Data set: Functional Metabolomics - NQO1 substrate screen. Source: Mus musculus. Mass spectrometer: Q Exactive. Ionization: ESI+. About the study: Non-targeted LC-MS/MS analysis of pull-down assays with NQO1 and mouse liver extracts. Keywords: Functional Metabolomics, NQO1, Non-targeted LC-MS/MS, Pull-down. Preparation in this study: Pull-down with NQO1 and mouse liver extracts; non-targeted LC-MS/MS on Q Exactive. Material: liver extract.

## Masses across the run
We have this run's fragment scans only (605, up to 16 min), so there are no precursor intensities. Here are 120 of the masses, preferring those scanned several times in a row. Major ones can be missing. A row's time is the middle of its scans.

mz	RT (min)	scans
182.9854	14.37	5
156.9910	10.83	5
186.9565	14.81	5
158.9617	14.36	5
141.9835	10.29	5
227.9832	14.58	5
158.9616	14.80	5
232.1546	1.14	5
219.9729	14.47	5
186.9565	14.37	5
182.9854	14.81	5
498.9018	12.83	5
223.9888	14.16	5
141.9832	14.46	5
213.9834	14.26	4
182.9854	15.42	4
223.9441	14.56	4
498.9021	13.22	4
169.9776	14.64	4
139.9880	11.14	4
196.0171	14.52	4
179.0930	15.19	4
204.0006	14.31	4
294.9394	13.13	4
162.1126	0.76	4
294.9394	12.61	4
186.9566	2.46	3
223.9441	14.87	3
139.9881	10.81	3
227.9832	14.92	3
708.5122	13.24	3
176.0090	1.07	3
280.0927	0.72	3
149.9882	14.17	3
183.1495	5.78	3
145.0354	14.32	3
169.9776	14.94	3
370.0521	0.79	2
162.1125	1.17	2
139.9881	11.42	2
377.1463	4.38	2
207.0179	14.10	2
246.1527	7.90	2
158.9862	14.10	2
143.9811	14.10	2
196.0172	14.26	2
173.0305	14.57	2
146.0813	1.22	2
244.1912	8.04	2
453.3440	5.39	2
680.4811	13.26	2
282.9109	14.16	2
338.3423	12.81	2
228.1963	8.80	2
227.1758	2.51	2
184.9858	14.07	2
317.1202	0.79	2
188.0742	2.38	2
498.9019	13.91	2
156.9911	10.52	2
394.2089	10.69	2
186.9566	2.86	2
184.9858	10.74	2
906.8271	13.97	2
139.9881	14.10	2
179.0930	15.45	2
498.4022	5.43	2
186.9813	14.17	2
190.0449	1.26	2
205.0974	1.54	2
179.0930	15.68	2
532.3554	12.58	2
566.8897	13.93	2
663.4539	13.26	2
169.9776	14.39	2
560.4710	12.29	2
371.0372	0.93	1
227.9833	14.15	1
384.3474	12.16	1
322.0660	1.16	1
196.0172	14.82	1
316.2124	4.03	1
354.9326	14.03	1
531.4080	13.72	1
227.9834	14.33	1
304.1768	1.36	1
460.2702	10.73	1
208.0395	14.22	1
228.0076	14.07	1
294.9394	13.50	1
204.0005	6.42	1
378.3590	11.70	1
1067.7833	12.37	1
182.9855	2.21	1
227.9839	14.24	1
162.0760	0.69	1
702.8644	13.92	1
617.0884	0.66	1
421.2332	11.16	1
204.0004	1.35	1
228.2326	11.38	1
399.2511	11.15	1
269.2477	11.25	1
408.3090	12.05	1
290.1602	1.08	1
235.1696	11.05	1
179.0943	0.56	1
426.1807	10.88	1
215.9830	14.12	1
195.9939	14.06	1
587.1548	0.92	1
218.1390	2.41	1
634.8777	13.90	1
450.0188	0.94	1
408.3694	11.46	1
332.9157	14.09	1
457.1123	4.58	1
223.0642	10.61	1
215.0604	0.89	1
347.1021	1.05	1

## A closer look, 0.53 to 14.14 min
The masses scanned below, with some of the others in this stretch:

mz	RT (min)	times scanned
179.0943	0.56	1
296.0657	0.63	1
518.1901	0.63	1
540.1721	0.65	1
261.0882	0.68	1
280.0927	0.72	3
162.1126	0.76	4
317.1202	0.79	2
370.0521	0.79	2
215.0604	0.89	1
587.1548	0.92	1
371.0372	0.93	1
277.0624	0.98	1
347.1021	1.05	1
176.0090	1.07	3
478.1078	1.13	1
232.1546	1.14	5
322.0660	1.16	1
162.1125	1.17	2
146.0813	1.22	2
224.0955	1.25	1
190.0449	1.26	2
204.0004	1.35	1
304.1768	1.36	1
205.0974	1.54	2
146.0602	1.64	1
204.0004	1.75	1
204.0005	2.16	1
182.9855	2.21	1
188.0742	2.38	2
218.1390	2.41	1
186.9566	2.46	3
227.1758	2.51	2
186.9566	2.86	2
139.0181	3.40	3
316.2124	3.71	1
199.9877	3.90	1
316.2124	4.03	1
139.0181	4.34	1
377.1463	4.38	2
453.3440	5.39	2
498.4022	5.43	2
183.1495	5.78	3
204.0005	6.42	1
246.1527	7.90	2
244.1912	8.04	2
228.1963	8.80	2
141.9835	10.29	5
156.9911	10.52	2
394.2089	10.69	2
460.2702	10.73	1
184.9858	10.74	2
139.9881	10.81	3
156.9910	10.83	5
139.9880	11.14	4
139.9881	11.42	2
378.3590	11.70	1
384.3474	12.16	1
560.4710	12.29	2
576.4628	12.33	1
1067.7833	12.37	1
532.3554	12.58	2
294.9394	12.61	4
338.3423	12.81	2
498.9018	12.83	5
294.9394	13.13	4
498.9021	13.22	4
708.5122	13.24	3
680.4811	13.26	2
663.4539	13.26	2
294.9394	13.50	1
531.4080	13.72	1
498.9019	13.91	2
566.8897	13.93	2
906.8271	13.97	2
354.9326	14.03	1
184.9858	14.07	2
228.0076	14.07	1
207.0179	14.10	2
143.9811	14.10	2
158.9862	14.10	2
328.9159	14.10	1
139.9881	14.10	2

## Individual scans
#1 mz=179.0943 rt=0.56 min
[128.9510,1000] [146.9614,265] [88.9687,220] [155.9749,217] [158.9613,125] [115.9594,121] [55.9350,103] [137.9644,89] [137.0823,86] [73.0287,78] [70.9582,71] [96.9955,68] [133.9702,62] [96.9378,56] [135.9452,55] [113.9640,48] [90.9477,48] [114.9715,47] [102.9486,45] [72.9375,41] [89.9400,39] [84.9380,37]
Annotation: Reads as inorganic or metal-containing ion. Confidence 0.80.

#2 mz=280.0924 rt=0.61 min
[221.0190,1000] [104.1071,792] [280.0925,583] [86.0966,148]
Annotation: Likely Glycero-3-phosphocholine, C[N+](C)(C)CCOP(=O)([O-])OCC(O)CO (C8H20NO6P, [M+Na]+). Confidence 0.83. Likely class: Glycerophospholipids.
Fragment ions: 280.0925 C8H20NNaO6P+ precursor | 221.0190 C5H11NaO6P+ | 104.1071 C5H14NO+ choline | 86.0966 C5H12N+
Possible structures for C8H20NO6P [M+Na]+ (probability): 0.83 Glycero-3-phosphocholine, C[N+](C)(C)CCOP(=O)([O-])OCC(O)CO | 0.17 none of these

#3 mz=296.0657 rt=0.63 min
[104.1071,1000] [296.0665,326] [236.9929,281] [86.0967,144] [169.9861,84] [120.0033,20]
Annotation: Likely Glycero-3-phosphocholine, C[N+](C)(C)CCOP(=O)([O-])OCC(O)CO (C8H20NO6P, [M+K]+). Confidence 0.79.
Fragment ions: 296.0665 C8H20KNO6P+ precursor | 236.9929 C5H11KO6P+ | 104.1071 C5H14NO+ choline | 86.0967 C5H12N+
Possible structures for C8H20NO6P [M+K]+ (probability): 0.79 Glycero-3-phosphocholine, C[N+](C)(C)CCOP(=O)([O-])OCC(O)CO | 0.21 none of these

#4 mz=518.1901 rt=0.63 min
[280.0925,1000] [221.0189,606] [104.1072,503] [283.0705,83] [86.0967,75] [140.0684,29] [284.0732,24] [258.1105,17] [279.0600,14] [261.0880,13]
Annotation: No annotation.

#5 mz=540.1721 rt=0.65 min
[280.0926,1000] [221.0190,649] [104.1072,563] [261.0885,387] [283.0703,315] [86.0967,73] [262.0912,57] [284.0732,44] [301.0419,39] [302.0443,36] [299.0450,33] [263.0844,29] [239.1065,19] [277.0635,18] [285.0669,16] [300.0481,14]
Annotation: Not annotated.

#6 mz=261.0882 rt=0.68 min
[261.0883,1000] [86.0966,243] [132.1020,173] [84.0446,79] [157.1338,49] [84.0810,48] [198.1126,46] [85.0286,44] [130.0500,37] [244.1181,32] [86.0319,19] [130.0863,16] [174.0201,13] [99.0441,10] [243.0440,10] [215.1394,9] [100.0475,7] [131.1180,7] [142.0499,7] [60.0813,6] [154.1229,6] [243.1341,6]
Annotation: [M+Na]+ of C8H18N2O4S; a weak lead is 4-(2-Hydroxyethyl)-1-piperazineethanesulfonic acid, O=S(=O)(O)CCN1CCN(CCO)CC1 or something close to it. Confidence 0.69.
Fragment ions: 261.0883 C8H18N2NaO4S+ precursor | 174.0201 C4H9NNaO3S+ | 157.1338 C8H17N2O+ | 132.1020 C6H14NO2+ | 130.0863 C6H12NO2+ | 130.0500 C5H8NO3+ | 99.0441 C5H7O2+ | 86.0966 C5H12N+ | 85.0286 C4H5O2+ | 84.0810 C5H10N+ | 84.0446 C4H6NO+
Possible structures for C8H18N2O4S [M+Na]+ (probability): 0.36 4-(2-Hydroxyethyl)-1-piperazineethanesulfonic acid, O=S(=O)(O)CCN1CCN(CCO)CC1 | 0.64 none of these

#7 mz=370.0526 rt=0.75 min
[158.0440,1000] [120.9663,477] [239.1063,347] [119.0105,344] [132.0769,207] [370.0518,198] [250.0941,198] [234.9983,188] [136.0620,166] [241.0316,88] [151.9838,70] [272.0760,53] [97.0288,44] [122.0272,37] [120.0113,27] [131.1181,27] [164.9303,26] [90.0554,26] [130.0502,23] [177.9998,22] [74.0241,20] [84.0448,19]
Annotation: [M+Na]+ of C10H14N5O7P; probably adenosine 5'-monophosphate, Nc1ncnc2c1ncn2C1OC(COP(=O)(O)O)C(O)C1O or a near isomer. Confidence 0.73. Likely class: Purine nucleotides.
Fragment ions: 370.0518 C10H14N5NaO7P+ precursor | 272.0760 C10H11N5NaO3+ | 136.0620 C5H6N5+ | 132.0769 C4H10N3O2+ | 119.0105 C5H4NaO2+ | 97.0288 C5H5O2+
Possible structures for C10H14N5O7P [M+Na]+ (probability): 0.50 adenosine 5'-monophosphate, Nc1ncnc2c1ncn2C1OC(COP(=O)(O)O)C(O)C1O | 0.05 Alpha-adenosine monophosphate, Nc1ncnc2ncn(C3OC(COP(=O)(O)O)C(O)C3O)c12 | 0.03 3'-AMP, Nc1ncnc2c1ncn2C1OC(CO)C(OP(=O)(O)O)C1O | 0.42 none of these

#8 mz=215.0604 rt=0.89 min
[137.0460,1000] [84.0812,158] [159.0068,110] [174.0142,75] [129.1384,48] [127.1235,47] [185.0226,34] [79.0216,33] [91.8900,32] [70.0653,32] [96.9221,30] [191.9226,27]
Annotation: Formula candidates: C7H11N4O2S+ 0.10.

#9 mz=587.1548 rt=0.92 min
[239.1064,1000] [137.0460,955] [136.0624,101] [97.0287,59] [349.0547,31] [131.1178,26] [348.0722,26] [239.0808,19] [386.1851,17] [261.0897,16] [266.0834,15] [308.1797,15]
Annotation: No confident match or formula.

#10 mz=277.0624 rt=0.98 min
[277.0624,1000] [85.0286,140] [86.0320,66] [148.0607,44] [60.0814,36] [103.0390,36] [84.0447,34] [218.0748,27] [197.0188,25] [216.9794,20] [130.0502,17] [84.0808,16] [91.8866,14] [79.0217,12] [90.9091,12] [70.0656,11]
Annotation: Not annotated.

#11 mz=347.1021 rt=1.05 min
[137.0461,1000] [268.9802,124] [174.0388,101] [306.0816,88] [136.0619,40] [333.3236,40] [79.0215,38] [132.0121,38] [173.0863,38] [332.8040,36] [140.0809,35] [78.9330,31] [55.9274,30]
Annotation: Unknown.

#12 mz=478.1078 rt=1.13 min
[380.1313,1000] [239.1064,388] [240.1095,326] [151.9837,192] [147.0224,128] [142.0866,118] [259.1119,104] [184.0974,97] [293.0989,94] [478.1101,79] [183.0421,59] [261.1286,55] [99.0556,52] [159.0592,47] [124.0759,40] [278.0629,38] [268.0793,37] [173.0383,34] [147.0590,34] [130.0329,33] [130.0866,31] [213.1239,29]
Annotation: Losses from the precursor: H3PO4 to 380.1313.

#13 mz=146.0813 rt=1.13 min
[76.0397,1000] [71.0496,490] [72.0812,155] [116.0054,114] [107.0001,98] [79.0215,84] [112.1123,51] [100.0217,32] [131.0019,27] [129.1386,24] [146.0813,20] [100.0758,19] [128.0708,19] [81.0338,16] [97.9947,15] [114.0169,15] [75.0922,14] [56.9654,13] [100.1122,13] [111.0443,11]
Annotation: Tentatively N-Isobutyrylglycine, CC(C)C(=O)NCC(=O)O (C6H11NO3, [M+H]+). Confidence 0.67. Likely class: Carboxylic acids and derivatives.
Fragment ions: 146.0813 C6H12NO3+ precursor | 76.0397 C2H6NO2+ | 72.0812 C4H10N+ | 71.0496 C4H7O+
Possible structures for C6H11NO3 [M+H]+ (probability): 0.67 N-Isobutyrylglycine, CC(C)C(=O)NCC(=O)O | 0.33 none of these

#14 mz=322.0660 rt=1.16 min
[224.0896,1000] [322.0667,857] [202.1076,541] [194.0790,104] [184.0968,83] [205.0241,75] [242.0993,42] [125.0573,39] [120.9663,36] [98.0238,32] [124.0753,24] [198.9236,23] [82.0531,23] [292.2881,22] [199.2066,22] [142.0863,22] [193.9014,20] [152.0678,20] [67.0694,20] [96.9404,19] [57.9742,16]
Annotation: Likely Phosphopantothenic acid, CC(C)(COP(=O)(O)O)C(O)C(=O)NCCC(=O)O (C9H18NO8P, [M+Na]+). Confidence 0.79. Likely class: Carboxylic acids and derivatives.
Fragment ions: 322.0667 C9H18NNaO8P+ precursor | 242.0993 C9H17NNaO5+ | 224.0896 C9H15NNaO4+ | 205.0241 C5H11NaO5P+ | 194.0790 C8H13NNaO3+
Possible structures for C9H18NO8P [M+Na]+ (probability): 0.79 Phosphopantothenic acid, CC(C)(COP(=O)(O)O)C(O)C(=O)NCCC(=O)O | 0.03 CC(C)(CO)C(O)C(=O)NCCC(=O)OP(=O)(O)O | 0.18 none of these

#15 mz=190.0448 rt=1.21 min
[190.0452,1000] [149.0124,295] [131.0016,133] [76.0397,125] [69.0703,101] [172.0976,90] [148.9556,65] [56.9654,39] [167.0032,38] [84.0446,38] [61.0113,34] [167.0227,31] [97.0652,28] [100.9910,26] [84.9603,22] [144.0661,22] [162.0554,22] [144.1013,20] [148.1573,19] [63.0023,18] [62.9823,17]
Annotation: Appears at about the same time as scan 13, and the two masses fit one molecule, C6H11NO3, as [M+H]+ there and [M+2Na-H]+ here. Without that clue: No confident match or formula.

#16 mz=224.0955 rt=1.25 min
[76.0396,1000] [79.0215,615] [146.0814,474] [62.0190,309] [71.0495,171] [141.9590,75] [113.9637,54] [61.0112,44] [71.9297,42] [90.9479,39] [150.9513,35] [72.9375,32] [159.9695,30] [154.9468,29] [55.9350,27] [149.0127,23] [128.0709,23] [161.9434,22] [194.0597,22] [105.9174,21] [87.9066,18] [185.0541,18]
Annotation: Ion formula probably C8H18NO4S+. Confidence 0.89.
Fragment ions: 146.0814 C6H12NO3+ | 79.0215 C2H7OS+ | 76.0396 C2H6NO2+ | 71.0495 C4H7O+ | 61.0112 C2H5S+

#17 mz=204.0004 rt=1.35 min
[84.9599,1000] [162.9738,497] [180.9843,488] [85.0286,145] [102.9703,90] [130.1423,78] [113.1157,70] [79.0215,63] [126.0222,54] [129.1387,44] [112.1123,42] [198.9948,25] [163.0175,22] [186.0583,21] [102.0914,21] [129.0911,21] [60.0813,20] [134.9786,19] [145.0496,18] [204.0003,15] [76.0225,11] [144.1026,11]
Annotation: Reads as inorganic or metal-containing ion. Confidence 0.80.

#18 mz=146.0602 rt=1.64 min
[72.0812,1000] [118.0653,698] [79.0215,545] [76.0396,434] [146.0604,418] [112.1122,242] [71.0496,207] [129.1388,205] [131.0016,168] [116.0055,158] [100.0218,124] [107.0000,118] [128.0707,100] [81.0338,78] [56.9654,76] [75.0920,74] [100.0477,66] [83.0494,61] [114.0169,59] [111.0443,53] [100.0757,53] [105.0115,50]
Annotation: Ion formula C9H8NO+; adduct and structure open. A better scan would help confirm this. Much of the strong signal is not assigned to this ion.

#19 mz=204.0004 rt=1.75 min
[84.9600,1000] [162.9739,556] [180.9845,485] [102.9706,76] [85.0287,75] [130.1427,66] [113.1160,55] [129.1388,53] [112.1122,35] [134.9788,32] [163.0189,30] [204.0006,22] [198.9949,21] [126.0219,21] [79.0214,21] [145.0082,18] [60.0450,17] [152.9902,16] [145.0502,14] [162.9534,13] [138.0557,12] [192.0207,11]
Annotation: Reads as inorganic or metal-containing ion. Confidence 0.80.

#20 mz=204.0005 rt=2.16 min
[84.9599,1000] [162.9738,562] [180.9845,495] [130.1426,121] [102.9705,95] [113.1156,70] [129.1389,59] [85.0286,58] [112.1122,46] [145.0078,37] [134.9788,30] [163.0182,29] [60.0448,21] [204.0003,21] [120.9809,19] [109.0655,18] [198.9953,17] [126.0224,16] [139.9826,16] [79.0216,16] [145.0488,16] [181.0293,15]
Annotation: Reads as inorganic or metal-containing ion. Confidence 0.80.

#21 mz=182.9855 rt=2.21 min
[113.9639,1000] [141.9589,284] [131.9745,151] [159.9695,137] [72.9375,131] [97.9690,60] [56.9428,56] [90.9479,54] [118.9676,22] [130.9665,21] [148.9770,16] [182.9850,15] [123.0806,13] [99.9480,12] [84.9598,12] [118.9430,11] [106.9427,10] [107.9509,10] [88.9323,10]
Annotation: Reads as inorganic or metal-containing ion. Confidence 0.80.

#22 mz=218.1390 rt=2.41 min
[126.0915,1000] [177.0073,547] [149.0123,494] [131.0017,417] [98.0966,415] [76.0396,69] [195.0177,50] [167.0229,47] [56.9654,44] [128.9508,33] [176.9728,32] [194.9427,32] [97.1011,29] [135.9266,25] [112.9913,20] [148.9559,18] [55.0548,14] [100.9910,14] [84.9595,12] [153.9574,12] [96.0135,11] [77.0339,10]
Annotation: Ion formula C10H20NO4+; adduct and structure open. Much of the strong signal is not assigned to this ion.

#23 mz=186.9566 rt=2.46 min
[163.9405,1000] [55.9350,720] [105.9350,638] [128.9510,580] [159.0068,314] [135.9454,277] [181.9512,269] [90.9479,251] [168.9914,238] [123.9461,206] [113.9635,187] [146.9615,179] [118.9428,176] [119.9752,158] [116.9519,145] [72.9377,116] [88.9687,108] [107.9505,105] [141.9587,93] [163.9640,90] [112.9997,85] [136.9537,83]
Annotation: Reads as inorganic or metal-containing ion. Confidence 0.80.

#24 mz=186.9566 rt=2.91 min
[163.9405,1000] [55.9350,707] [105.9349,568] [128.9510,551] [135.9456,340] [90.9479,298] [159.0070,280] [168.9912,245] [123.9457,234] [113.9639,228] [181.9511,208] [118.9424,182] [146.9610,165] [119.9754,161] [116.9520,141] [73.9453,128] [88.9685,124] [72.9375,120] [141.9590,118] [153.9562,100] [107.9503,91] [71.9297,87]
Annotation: Reads as inorganic or metal-containing ion. Confidence 0.80.

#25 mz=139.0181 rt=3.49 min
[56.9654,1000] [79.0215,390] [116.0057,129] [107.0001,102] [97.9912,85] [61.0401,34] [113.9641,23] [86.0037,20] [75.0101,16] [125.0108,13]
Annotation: Reads as calcium adduct ion (CaC4H7N2O+). Confidence 0.92.

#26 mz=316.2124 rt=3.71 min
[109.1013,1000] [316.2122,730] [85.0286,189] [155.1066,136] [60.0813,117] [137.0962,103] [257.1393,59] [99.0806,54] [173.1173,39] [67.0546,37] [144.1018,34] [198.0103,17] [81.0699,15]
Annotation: A weak lead: CAR 9:1;O, C16H29NO5, [M+H]+. Confidence 0.68.
Fragment ions: 316.2122 C16H30NO5+ precursor | 257.1393 C13H21O5+ | 155.1066 C9H15O2+ | 137.0962 C9H13O+ | 109.1013 C8H13+ | 99.0806 C6H11O+ | 85.0286 C4H5O2+ | 60.0813 C3H10N+

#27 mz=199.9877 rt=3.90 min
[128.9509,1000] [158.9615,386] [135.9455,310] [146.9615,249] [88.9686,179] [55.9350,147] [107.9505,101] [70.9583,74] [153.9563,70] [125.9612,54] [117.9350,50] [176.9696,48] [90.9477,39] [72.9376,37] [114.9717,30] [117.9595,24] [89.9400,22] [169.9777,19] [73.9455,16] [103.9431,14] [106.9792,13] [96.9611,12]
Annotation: Reads as inorganic or metal-containing ion. Confidence 0.80.

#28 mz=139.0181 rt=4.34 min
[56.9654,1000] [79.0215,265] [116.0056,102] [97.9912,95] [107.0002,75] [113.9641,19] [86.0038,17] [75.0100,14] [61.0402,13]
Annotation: Reads as calcium adduct ion (CaC4H7N2O+). Confidence 0.92.

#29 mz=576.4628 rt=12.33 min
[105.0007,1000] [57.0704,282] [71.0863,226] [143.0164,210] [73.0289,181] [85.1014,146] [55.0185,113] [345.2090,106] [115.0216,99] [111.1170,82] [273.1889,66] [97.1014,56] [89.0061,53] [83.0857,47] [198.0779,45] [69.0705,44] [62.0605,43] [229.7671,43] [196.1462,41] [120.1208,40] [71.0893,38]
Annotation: Ion formula probably C35H62NO5+. The call may need more than this one scan. Much of the strong signal is not assigned to this ion.

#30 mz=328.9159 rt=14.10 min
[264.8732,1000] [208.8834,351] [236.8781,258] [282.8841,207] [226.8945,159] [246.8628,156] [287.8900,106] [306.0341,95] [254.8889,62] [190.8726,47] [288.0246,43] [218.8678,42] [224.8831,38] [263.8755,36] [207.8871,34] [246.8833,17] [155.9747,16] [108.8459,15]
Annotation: Reads as inorganic or metal-containing ion. Confidence 0.80.

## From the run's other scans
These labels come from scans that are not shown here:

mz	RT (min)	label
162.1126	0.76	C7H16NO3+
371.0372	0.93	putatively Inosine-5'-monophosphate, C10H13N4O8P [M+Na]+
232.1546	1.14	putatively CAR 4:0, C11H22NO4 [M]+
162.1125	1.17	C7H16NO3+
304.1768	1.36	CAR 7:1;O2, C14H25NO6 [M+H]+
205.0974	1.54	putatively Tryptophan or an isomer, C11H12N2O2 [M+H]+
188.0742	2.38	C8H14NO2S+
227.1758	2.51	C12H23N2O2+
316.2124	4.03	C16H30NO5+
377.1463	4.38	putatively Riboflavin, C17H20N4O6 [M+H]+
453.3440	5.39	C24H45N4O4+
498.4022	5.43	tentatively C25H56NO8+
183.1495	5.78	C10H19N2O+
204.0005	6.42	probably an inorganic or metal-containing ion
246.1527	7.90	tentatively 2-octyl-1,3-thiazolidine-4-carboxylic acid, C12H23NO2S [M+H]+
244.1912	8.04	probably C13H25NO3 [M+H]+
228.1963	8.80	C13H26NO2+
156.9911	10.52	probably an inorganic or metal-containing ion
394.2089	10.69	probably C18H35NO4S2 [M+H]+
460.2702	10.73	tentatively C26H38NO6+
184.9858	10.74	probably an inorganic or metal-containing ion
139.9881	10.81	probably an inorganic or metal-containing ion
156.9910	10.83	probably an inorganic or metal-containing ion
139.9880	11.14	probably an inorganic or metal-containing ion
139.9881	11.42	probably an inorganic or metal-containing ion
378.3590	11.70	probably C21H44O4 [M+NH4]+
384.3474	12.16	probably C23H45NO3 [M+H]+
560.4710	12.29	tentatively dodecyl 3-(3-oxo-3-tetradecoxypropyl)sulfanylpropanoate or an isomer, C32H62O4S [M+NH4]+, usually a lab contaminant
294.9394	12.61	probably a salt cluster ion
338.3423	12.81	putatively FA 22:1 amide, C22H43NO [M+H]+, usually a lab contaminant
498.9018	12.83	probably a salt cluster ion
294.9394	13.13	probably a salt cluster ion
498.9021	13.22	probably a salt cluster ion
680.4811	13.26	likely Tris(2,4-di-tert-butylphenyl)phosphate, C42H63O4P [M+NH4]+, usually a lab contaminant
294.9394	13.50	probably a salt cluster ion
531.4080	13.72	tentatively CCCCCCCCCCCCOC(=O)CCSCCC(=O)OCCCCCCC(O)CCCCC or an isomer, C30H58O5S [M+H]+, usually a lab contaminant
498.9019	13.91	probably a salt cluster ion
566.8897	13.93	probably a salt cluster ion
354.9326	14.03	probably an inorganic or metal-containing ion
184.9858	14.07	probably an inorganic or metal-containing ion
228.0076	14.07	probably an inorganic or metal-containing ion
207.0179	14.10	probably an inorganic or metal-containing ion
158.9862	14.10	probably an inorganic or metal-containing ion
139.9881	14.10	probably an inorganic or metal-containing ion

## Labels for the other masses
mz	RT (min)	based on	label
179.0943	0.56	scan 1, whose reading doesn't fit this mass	not assigned
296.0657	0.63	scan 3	likely Glycero-3-phosphocholine, C8H20NO6P [M+K]+
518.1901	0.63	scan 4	not assigned
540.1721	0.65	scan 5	not assigned
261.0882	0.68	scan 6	tentatively 4-(2-Hydroxyethyl)-1-piperazineethanesulfonic acid or an isomer, C8H18N2O4S [M+Na]+, usually a lab contaminant
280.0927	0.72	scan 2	likely Glycero-3-phosphocholine, C8H20NO6P [M+Na]+
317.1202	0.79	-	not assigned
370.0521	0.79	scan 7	likely adenosine 5'-monophosphate or an isomer, C10H14N5O7P [M+Na]+
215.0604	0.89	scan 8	not assigned
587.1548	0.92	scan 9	not assigned
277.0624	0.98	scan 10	not assigned
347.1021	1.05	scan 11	not assigned
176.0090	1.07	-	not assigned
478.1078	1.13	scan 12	not assigned
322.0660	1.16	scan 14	likely Phosphopantothenic acid, C9H18NO8P [M+Na]+
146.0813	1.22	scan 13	tentatively N-Isobutyrylglycine, C6H11NO3 [M+H]+
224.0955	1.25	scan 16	tentatively C8H18NO4S+
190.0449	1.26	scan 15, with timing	probably [M+2Na-H]+ of the molecule that gives 146.0813 (tentatively N-Isobutyrylglycine)
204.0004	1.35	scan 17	probably an inorganic or metal-containing ion
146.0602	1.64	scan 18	probably C9H8NO+ (the spectrum may be mixed)
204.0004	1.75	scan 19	probably an inorganic or metal-containing ion
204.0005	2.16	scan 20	probably an inorganic or metal-containing ion
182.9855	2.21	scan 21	probably an inorganic or metal-containing ion
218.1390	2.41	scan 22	probably C10H20NO4+ (the spectrum may be mixed)
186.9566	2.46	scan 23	probably an inorganic or metal-containing ion
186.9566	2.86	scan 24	probably an inorganic or metal-containing ion
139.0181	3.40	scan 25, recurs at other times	probably a calcium adduct ion (perhaps background, or a peak's tail)
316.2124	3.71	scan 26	tentatively CAR 9:1;O, C16H29NO5 [M+H]+
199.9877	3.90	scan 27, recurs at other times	probably an inorganic or metal-containing ion (perhaps background, or a peak's tail)
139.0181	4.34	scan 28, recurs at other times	probably a calcium adduct ion (perhaps background, or a peak's tail)
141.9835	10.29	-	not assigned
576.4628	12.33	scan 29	tentatively C35H62NO5+ (the spectrum may be mixed)
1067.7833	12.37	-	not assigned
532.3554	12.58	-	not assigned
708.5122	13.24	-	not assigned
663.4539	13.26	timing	probably [M+H]+ of the molecule that gives 680.4811 (likely Tris(2,4-di-tert-butylphenyl)phosphate), usually a lab contaminant
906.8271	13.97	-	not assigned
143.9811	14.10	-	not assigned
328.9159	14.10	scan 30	probably an inorganic or metal-containing ion

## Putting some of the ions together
- At 1.22 min, 2 masses probably come from one molecule, tentatively N-Isobutyrylglycine (C6H11NO3): 146.0813 [M+H]+ and 190.0449 [M+2Na-H]+.
- At 13.26 min, 2 masses probably come from one molecule, likely Tris(2,4-di-tert-butylphenyl)phosphate (C42H63O4P), usually a lab contaminant: 680.4811 [M+NH4]+ and 663.4539 [M+H]+.